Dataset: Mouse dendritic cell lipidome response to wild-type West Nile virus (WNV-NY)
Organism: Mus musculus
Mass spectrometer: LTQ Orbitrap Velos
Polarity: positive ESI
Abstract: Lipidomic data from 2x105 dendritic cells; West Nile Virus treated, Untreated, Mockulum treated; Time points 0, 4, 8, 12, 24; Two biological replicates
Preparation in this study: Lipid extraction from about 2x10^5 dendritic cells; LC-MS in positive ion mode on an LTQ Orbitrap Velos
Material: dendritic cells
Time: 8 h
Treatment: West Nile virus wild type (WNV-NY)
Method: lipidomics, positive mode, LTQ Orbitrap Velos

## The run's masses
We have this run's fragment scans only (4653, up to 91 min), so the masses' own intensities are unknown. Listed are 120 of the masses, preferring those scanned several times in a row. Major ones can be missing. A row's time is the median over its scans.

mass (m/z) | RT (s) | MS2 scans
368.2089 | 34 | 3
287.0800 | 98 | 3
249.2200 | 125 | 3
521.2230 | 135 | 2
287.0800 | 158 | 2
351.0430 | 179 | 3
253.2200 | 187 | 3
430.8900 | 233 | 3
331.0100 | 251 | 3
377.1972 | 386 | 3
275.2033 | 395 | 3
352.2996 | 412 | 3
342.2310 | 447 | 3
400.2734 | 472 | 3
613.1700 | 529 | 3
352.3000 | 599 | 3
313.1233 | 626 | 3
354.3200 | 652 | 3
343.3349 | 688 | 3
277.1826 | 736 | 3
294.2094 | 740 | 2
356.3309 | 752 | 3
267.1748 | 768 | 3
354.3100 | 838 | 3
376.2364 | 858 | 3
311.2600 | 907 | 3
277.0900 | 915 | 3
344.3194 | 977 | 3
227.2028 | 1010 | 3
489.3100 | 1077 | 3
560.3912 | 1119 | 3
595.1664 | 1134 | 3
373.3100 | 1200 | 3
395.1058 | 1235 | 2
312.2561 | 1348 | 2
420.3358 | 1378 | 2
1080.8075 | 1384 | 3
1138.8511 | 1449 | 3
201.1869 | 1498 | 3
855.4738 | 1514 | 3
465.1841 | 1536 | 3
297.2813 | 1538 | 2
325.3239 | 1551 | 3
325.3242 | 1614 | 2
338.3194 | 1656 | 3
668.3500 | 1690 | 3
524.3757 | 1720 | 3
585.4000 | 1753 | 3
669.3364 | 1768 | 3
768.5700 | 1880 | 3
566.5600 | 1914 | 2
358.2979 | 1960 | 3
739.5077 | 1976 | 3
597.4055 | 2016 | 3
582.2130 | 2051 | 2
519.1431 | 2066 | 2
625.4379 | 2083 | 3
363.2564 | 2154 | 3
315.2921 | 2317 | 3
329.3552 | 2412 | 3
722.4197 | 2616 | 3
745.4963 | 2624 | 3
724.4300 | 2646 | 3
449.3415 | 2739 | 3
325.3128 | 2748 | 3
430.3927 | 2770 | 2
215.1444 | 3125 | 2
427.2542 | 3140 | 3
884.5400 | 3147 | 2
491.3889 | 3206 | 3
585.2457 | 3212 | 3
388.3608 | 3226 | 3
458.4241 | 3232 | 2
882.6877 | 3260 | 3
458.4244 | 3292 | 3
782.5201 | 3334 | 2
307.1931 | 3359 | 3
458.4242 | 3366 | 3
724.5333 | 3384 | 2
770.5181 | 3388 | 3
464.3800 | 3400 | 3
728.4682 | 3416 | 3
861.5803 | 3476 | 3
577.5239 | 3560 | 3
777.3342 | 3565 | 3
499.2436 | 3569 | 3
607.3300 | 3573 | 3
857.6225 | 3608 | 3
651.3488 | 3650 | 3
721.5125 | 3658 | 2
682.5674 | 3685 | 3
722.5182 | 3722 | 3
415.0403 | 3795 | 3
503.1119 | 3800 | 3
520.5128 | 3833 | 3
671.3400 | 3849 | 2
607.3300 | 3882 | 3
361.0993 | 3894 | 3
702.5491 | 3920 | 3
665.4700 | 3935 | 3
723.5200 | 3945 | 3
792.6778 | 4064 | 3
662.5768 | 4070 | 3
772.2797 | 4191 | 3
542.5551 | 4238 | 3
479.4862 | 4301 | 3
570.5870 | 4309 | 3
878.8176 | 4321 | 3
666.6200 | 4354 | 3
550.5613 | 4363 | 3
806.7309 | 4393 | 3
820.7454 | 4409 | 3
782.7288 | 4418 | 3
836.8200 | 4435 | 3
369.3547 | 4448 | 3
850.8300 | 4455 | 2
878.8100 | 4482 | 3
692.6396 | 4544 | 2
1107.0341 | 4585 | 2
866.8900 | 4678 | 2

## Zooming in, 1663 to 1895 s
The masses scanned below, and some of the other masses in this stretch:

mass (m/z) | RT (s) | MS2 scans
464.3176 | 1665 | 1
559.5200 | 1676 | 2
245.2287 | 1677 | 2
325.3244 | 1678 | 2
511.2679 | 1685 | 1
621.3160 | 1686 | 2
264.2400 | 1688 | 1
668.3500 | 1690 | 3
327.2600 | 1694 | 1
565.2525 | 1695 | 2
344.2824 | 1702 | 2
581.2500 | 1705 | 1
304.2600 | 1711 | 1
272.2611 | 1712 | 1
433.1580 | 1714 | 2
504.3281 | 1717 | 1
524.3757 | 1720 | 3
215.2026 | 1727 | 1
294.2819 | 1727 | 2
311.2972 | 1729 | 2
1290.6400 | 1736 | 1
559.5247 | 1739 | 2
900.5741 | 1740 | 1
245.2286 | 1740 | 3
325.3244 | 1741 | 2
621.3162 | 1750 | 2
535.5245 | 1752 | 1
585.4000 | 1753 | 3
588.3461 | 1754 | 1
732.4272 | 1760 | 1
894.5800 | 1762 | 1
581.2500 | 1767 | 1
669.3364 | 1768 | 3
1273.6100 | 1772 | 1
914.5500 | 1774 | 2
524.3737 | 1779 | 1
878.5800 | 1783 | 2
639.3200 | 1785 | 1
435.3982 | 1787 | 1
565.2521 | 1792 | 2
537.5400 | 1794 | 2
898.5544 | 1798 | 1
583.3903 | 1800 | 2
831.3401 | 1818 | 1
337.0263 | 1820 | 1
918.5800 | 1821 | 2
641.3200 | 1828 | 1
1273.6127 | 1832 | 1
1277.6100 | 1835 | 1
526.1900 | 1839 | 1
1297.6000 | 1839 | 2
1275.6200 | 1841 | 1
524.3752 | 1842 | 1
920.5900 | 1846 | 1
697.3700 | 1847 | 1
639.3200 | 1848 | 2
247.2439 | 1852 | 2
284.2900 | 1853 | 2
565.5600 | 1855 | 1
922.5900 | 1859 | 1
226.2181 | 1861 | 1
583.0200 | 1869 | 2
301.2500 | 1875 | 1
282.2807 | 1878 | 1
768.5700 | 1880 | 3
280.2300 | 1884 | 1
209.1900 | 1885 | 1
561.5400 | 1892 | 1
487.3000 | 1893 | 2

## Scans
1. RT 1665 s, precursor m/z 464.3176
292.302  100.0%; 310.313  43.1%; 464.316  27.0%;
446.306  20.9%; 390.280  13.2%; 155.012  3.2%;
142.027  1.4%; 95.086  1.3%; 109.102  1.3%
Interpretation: [M+H]+ of LPE O-18:2, C23H46NO6P.
Peak formulas, by exact mass:
- m/z 292.302 C20H38N+ loss of C3H9O6P
- m/z 310.313 C20H40NO+ loss of C3H7O5P
- m/z 390.280 C20H41NO4P+ loss of C3H6O2
- m/z 446.306 C23H45NO5P+ loss of H2O
- m/z 464.316 C23H47NO6P+ precursor

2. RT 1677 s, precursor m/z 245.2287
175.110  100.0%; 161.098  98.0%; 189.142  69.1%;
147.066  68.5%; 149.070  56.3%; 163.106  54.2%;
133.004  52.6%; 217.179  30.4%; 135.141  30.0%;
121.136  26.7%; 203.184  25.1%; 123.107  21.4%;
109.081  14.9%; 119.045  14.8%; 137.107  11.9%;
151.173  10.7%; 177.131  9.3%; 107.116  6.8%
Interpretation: Best ion formula, uncertain: C18H29+. This scan alone may not settle the call. Much of the strong signal is not assigned to this ion.

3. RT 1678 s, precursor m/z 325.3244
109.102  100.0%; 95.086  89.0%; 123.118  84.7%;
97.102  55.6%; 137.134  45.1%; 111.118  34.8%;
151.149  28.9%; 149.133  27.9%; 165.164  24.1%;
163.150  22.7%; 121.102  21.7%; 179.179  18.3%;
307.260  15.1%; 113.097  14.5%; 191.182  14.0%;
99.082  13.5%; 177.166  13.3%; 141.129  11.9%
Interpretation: Best ion formula, uncertain: C20H41N2O+.
Peak formulas, by exact mass:
- m/z 95.086 C7H11+
- m/z 97.102 C7H13+
- m/z 99.082 C6H11O+
- m/z 109.102 C8H13+
- m/z 111.118 C8H15+
- m/z 113.097 C7H13O+
- m/z 121.102 C9H13+
- m/z 123.118 C9H15+
- m/z 137.134 C10H17+ loss of C10H24N2O
- m/z 141.129 C9H17O+ loss of C11H24N2
- m/z 149.133 C11H17+
- m/z 151.149 C11H19+ loss of C9H22N2O
- m/z 163.150 C12H19+
- m/z 165.164 C12H21+ loss of C8H20N2O
- m/z 177.166 C13H21+

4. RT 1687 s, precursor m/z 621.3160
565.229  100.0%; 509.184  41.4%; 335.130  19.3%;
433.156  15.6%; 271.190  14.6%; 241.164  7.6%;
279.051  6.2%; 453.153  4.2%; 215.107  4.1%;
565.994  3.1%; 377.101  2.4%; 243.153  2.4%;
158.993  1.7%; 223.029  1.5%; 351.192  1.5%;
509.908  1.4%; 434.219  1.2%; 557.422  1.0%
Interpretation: The ion is C33H51O7P2+. This scan alone may not settle the call.

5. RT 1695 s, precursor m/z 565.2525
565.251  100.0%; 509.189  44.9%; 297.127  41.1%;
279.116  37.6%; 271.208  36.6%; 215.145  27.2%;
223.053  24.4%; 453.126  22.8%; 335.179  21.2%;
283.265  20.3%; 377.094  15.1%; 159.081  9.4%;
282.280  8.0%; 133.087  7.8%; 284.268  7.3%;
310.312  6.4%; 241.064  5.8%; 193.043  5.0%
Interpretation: Losses from the precursor: C4H8 to 509.189. Small ions: 133.087 C6H13O3+. No formula scored well. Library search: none.

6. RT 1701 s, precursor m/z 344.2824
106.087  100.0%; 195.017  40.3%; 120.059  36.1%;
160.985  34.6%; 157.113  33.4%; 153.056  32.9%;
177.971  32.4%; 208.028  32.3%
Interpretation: Best ion formula, uncertain: C19H38NO4+.

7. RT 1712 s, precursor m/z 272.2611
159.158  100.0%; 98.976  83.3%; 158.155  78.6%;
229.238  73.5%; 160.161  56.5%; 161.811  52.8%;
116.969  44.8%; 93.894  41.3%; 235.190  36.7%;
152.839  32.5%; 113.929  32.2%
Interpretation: Ion C16H34NO2+, likely [M+H]+ of C16H33NO2; structure open.

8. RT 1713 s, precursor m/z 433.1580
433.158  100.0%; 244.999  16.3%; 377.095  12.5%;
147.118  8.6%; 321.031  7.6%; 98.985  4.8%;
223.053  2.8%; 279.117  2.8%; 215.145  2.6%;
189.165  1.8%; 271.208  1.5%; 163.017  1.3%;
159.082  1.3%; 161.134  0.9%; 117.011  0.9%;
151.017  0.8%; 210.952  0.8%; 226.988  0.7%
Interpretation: Losses from the precursor: C4H8 to 377.095. Small ions: 161.134 C12H17+, 147.118 C11H15+. No formula scored well. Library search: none.

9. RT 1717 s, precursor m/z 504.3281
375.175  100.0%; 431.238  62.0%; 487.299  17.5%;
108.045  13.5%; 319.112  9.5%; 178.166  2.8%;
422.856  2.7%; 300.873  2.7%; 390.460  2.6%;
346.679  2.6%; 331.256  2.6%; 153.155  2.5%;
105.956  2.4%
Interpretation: Best ion formula, uncertain: C29H47NO4P+.
Peak formulas, by exact mass:
- m/z 319.112 C17H20O4P+ loss of C12H27N
- m/z 375.175 C21H28O4P+ loss of C8H19N
- m/z 431.238 C25H36O4P+ loss of C4H11N
- m/z 487.299 C29H44O4P+ loss of NH3

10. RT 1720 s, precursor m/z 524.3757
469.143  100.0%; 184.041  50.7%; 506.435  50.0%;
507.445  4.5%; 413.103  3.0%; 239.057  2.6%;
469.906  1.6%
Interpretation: Best ion formula, uncertain: C26H55NO7P+. Much of the strong signal is not assigned to this ion.

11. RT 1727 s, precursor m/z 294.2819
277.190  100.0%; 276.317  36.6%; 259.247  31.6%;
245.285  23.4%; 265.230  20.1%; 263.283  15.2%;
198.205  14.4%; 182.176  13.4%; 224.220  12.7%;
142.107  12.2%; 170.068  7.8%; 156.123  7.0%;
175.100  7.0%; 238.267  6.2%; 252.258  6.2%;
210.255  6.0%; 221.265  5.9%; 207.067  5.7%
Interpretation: The ion is C19H36NO+. This scan alone may not settle the call. Much of the strong signal is not assigned to this ion.

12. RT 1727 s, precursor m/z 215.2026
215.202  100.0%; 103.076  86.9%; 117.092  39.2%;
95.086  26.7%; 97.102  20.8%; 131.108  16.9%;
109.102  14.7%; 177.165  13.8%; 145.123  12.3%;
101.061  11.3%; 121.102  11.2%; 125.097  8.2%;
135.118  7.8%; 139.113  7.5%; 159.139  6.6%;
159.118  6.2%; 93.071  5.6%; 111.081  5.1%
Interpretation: Ion C13H27O2+, likely [M+H]+ of C13H26O2; structure open.
Possible structures for C13H26O2 [M+H]+ (probability):
- Methyl laurate, CCCCCCCCCCCC(=O)OC, p=0.07
- Tridecanoic acid, CCCCCCCCCCCCC(=O)O, p=0.07
- not listed, p=0.86
Peak formulas, by exact mass:
- m/z 93.071 C7H9+
- m/z 95.086 C7H11+
- m/z 97.102 C7H13+ loss of C6H14O2
- m/z 101.061 C5H9O2+ loss of C8H18
- m/z 103.076 C5H11O2+ loss of C8H16
- m/z 109.102 C8H13+
- m/z 111.081 C7H11O+
- m/z 117.092 C6H13O2+ loss of C7H14
- m/z 131.108 C7H15O2+ loss of C6H12
- m/z 135.118 C10H15+
- m/z 145.123 C8H17O2+ loss of C5H10
- m/z 159.139 C9H19O2+ loss of C4H8
- m/z 215.202 C13H27O2+ precursor

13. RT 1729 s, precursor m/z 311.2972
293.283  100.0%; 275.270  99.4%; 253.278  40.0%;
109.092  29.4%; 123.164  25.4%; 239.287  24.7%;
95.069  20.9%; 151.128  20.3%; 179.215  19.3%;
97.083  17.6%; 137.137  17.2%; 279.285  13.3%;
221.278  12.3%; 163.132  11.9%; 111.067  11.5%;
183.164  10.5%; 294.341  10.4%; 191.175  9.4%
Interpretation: Best ion formula, uncertain: C20H39O2+. Much of the strong signal is not assigned to this ion.

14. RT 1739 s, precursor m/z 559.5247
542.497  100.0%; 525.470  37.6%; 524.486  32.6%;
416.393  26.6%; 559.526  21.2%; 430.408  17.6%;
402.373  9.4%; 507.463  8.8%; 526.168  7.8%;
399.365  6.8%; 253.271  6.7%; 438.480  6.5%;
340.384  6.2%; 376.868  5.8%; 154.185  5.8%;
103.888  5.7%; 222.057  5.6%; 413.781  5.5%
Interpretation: Best ion formula, uncertain: C36H67N2O2+. This scan alone may not settle the call.
Peak formulas, by exact mass:
- m/z 399.365 C28H47O+ loss of C8H20N2O
- m/z 416.393 C28H50NO+ loss of C8H17NO
- m/z 430.408 C29H52NO+ loss of C7H15NO
- m/z 524.486 C36H62NO+ loss of H2O + NH3
- m/z 542.497 C36H64NO2+ loss of NH3
- m/z 559.526 C36H67N2O2+ precursor

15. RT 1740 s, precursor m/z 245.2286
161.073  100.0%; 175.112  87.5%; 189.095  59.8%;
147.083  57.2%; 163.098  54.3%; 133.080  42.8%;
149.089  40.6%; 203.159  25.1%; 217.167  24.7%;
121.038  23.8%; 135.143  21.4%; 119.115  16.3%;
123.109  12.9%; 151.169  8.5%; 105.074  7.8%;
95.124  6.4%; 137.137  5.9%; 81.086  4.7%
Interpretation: The ion is C18H29+. This scan alone may not settle the call. Much of the strong signal is not assigned to this ion.

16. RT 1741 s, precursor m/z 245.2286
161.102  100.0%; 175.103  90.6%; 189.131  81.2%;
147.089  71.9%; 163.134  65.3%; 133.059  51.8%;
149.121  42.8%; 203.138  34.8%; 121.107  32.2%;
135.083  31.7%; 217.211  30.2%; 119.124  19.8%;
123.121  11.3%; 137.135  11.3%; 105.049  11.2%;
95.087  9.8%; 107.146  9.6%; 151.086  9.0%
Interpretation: The ion is C18H29+. This scan alone may not settle the call. Much of the strong signal is not assigned to this ion.

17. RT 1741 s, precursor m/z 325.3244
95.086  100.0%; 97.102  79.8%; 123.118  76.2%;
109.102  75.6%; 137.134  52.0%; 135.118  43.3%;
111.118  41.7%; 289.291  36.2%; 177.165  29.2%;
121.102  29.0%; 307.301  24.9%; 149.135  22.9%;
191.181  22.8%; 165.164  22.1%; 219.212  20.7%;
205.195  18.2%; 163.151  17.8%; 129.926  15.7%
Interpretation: Small ions: 137.134 C10H17+, 123.118 C9H15+, 121.102 C9H13+, 111.118 C8H15+, 109.102 C8H13+, 97.102 C7H13+, 95.086 C7H11+. No formula scored well. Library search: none.

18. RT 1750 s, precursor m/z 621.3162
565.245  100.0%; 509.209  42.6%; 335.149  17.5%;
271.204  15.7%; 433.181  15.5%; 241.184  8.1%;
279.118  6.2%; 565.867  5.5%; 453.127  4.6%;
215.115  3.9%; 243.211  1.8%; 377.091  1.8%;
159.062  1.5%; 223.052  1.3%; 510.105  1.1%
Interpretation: The ion is C33H51O7P2+. This scan alone may not settle the call.

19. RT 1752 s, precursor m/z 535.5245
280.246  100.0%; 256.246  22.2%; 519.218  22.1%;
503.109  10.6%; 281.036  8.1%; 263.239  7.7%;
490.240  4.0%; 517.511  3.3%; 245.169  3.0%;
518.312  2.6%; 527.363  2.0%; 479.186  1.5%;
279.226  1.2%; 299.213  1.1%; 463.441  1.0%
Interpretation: Best ion formula, uncertain: C34H67N2O2+. Another ion of the same compound would help confirm this. Much of the strong signal is not assigned to this ion.

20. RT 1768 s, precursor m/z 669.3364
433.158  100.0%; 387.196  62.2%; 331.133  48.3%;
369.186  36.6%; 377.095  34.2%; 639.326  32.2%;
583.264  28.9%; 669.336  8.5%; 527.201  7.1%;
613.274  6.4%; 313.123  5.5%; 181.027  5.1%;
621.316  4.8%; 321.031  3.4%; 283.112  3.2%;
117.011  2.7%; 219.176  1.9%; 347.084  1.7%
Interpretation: Losses from the precursor: CH2O to 639.326. Tentative formulas, best first: C34H55O9P2+, score 0.13. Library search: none.

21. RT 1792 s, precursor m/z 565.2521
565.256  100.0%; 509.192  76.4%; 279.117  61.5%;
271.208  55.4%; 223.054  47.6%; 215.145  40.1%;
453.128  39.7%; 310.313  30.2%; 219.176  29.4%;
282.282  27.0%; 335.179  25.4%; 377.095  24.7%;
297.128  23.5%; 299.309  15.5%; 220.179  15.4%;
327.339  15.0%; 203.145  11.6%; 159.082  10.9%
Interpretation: No formula scored well. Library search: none.

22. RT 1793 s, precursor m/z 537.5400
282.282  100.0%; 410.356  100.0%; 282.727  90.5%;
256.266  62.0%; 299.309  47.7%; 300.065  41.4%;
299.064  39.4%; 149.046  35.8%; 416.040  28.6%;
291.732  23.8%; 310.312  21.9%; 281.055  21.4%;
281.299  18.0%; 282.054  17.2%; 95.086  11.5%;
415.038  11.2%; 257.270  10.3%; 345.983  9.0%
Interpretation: Small ions: 149.046 C5H9O5+, 95.086 C7H11+. No formula scored well. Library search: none.

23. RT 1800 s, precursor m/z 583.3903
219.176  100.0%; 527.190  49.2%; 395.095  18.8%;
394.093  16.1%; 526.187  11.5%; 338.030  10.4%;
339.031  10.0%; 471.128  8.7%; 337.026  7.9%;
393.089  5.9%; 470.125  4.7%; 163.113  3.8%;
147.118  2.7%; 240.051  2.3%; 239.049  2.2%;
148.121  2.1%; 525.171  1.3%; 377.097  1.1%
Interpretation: Best ion formula, uncertain: C33H51N4O5+. Another ion of the same compound would help confirm this.

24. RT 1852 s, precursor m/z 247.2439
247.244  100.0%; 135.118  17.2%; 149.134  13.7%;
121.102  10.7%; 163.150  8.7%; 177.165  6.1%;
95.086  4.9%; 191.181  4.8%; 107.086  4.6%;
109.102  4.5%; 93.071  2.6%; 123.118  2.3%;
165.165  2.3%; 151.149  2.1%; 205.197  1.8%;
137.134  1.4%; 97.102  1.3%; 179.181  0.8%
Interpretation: The ion is C18H31+.
Peak formulas, by exact mass:
- m/z 93.071 C7H9+ loss of C11H22
- m/z 95.086 C7H11+ loss of C11H20
- m/z 97.102 C7H13+ loss of C11H18
- m/z 107.086 C8H11+ loss of C10H20
- m/z 109.102 C8H13+ loss of C10H18
- m/z 121.102 C9H13+ loss of C9H18
- m/z 123.118 C9H15+ loss of C9H16
- m/z 135.118 C10H15+ loss of C8H16
- m/z 137.134 C10H17+ loss of C8H14
- m/z 149.134 C11H17+ loss of C7H14
- m/z 151.149 C11H19+ loss of C7H12
- m/z 163.150 C12H19+ loss of C6H12
- m/z 165.165 C12H21+ loss of C6H10
- m/z 177.165 C13H21+ loss of C5H10
- m/z 179.181 C13H23+ loss of C5H8
- m/z 191.181 C14H23+ loss of C4H8
- m/z 205.197 C15H25+ loss of C3H6
- m/z 247.244 C18H31+ precursor

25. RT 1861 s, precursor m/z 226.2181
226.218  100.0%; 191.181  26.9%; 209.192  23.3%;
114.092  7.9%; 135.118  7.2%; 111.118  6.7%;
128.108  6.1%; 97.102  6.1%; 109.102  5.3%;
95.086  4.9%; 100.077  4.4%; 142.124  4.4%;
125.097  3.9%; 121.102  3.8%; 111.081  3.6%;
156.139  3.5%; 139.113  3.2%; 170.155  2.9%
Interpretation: The ion is C14H28NO+.
Peak formulas, by exact mass:
- m/z 95.086 C7H11+ loss of C7H17NO
- m/z 97.102 C7H13+ loss of C7H15NO
- m/z 100.077 C5H10NO+ loss of C9H18
- m/z 109.102 C8H13+ loss of C6H15NO
- m/z 111.081 C7H11O+ loss of C7H17N
- m/z 111.118 C8H15+ loss of C6H13NO
- m/z 114.092 C6H12NO+ loss of C8H16
- m/z 121.102 C9H13+
- m/z 125.097 C8H13O+ loss of C6H15N
- m/z 128.108 C7H14NO+ loss of C7H14
- m/z 139.113 C9H15O+ loss of C5H13N
- m/z 142.124 C8H16NO+ loss of C6H12
- m/z 156.139 C9H18NO+ loss of C5H10
- m/z 170.155 C10H20NO+ loss of C4H8
- m/z 191.181 C14H23+ loss of H2O + NH3
- m/z 209.192 C14H25O+ loss of NH3
- m/z 226.218 C14H28NO+ precursor

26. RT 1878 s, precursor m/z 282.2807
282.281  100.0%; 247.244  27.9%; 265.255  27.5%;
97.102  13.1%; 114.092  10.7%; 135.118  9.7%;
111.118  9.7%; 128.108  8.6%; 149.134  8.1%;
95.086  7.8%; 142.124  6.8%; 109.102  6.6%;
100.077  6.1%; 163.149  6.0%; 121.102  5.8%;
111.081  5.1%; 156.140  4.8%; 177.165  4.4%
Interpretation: The ion is C18H36NO+.
Peak formulas, by exact mass:
- m/z 95.086 C7H11+ loss of C11H25NO
- m/z 97.102 C7H13+ loss of C11H23NO
- m/z 100.077 C5H10NO+ loss of C13H26
- m/z 109.102 C8H13+ loss of C10H23NO
- m/z 111.081 C7H11O+ loss of C11H25N
- m/z 111.118 C8H15+ loss of C10H21NO
- m/z 114.092 C6H12NO+ loss of C12H24
- m/z 121.102 C9H13+
- m/z 128.108 C7H14NO+ loss of C11H22
- m/z 135.118 C10H15+
- m/z 142.124 C8H16NO+ loss of C10H20
- m/z 149.134 C11H17+
- m/z 156.140 C9H18NO+ loss of C9H18
- m/z 247.244 C18H31+ loss of H2O + NH3
- m/z 265.255 C18H33O+ loss of NH3
- m/z 282.281 C18H36NO+ precursor

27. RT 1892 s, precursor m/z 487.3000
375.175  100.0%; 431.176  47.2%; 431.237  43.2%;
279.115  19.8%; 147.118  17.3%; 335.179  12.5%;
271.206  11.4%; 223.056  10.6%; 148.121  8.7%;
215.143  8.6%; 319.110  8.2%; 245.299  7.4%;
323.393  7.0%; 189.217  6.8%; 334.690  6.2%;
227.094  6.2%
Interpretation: Losses from the precursor: C4H8 to 431.237. Small ions: 147.118 C11H15+. No formula scored well. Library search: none.

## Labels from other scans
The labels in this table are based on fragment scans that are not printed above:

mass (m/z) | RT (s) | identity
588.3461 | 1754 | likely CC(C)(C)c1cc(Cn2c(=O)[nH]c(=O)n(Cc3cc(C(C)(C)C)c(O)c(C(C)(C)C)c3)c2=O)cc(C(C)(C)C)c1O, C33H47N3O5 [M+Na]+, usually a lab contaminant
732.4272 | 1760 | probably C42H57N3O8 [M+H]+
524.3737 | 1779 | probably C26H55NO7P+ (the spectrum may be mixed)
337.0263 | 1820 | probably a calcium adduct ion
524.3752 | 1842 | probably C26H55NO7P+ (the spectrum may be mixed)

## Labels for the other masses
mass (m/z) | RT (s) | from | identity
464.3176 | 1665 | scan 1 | LPE O-18:2, C23H46NO6P [M+H]+
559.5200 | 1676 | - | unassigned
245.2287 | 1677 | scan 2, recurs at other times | tentatively C18H29+ (the spectrum may be mixed) (perhaps background, or a peak's tail)
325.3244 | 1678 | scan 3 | tentatively C20H41N2O+
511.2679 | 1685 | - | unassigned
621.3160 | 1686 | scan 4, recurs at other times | probably C33H51O7P2+ (perhaps background, or a peak's tail)
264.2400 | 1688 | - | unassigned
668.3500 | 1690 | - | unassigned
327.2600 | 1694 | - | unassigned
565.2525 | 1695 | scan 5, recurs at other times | unassigned (perhaps background, or a peak's tail)
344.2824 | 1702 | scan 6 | tentatively C19H38NO4+
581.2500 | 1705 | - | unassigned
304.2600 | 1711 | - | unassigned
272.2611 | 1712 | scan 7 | probably C16H33NO2 [M+H]+
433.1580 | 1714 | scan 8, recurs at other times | unassigned (perhaps background, or a peak's tail)
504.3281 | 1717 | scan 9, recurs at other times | tentatively C29H47NO4P+ (perhaps background, or a peak's tail)
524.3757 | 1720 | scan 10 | tentatively C26H55NO7P+ (the spectrum may be mixed)
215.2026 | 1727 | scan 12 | probably C13H26O2 [M+H]+
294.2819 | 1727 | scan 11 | probably C19H36NO+ (the spectrum may be mixed)
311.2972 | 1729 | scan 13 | tentatively C20H39O2+ (the spectrum may be mixed)
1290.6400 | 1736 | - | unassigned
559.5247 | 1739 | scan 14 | tentatively C36H67N2O2+
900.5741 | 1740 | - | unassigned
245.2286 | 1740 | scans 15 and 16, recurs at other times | probably C18H29+ (the spectrum may be mixed) (perhaps background, or a peak's tail)
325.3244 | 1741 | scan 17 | unassigned
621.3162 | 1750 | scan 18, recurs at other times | probably C33H51O7P2+ (perhaps background, or a peak's tail)
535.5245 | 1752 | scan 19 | tentatively C34H67N2O2+ (the spectrum may be mixed)
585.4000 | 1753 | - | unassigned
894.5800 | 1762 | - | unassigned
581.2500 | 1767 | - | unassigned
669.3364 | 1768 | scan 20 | unassigned
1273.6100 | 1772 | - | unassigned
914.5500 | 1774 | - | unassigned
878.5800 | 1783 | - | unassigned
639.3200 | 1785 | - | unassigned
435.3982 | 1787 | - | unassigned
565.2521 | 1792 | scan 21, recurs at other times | unassigned (perhaps background, or a peak's tail)
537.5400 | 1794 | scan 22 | unassigned
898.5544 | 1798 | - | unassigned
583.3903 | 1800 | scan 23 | tentatively C33H51N4O5+
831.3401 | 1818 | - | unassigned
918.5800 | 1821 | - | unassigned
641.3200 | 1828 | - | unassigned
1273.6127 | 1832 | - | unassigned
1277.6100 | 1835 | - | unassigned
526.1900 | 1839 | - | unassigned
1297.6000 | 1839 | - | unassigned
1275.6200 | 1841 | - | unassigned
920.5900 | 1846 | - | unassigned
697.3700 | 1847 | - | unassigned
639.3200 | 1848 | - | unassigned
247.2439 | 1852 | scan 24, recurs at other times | C18H31+ (perhaps background, or a peak's tail)
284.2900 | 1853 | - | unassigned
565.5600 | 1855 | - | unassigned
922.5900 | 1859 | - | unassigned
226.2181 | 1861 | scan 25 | C14H28NO+
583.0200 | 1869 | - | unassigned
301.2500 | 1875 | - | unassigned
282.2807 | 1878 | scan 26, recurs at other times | C18H36NO+ (perhaps background, or a peak's tail)
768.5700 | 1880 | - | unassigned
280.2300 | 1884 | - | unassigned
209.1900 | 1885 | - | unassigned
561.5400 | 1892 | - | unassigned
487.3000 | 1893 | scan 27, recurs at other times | unassigned (perhaps background, or a peak's tail)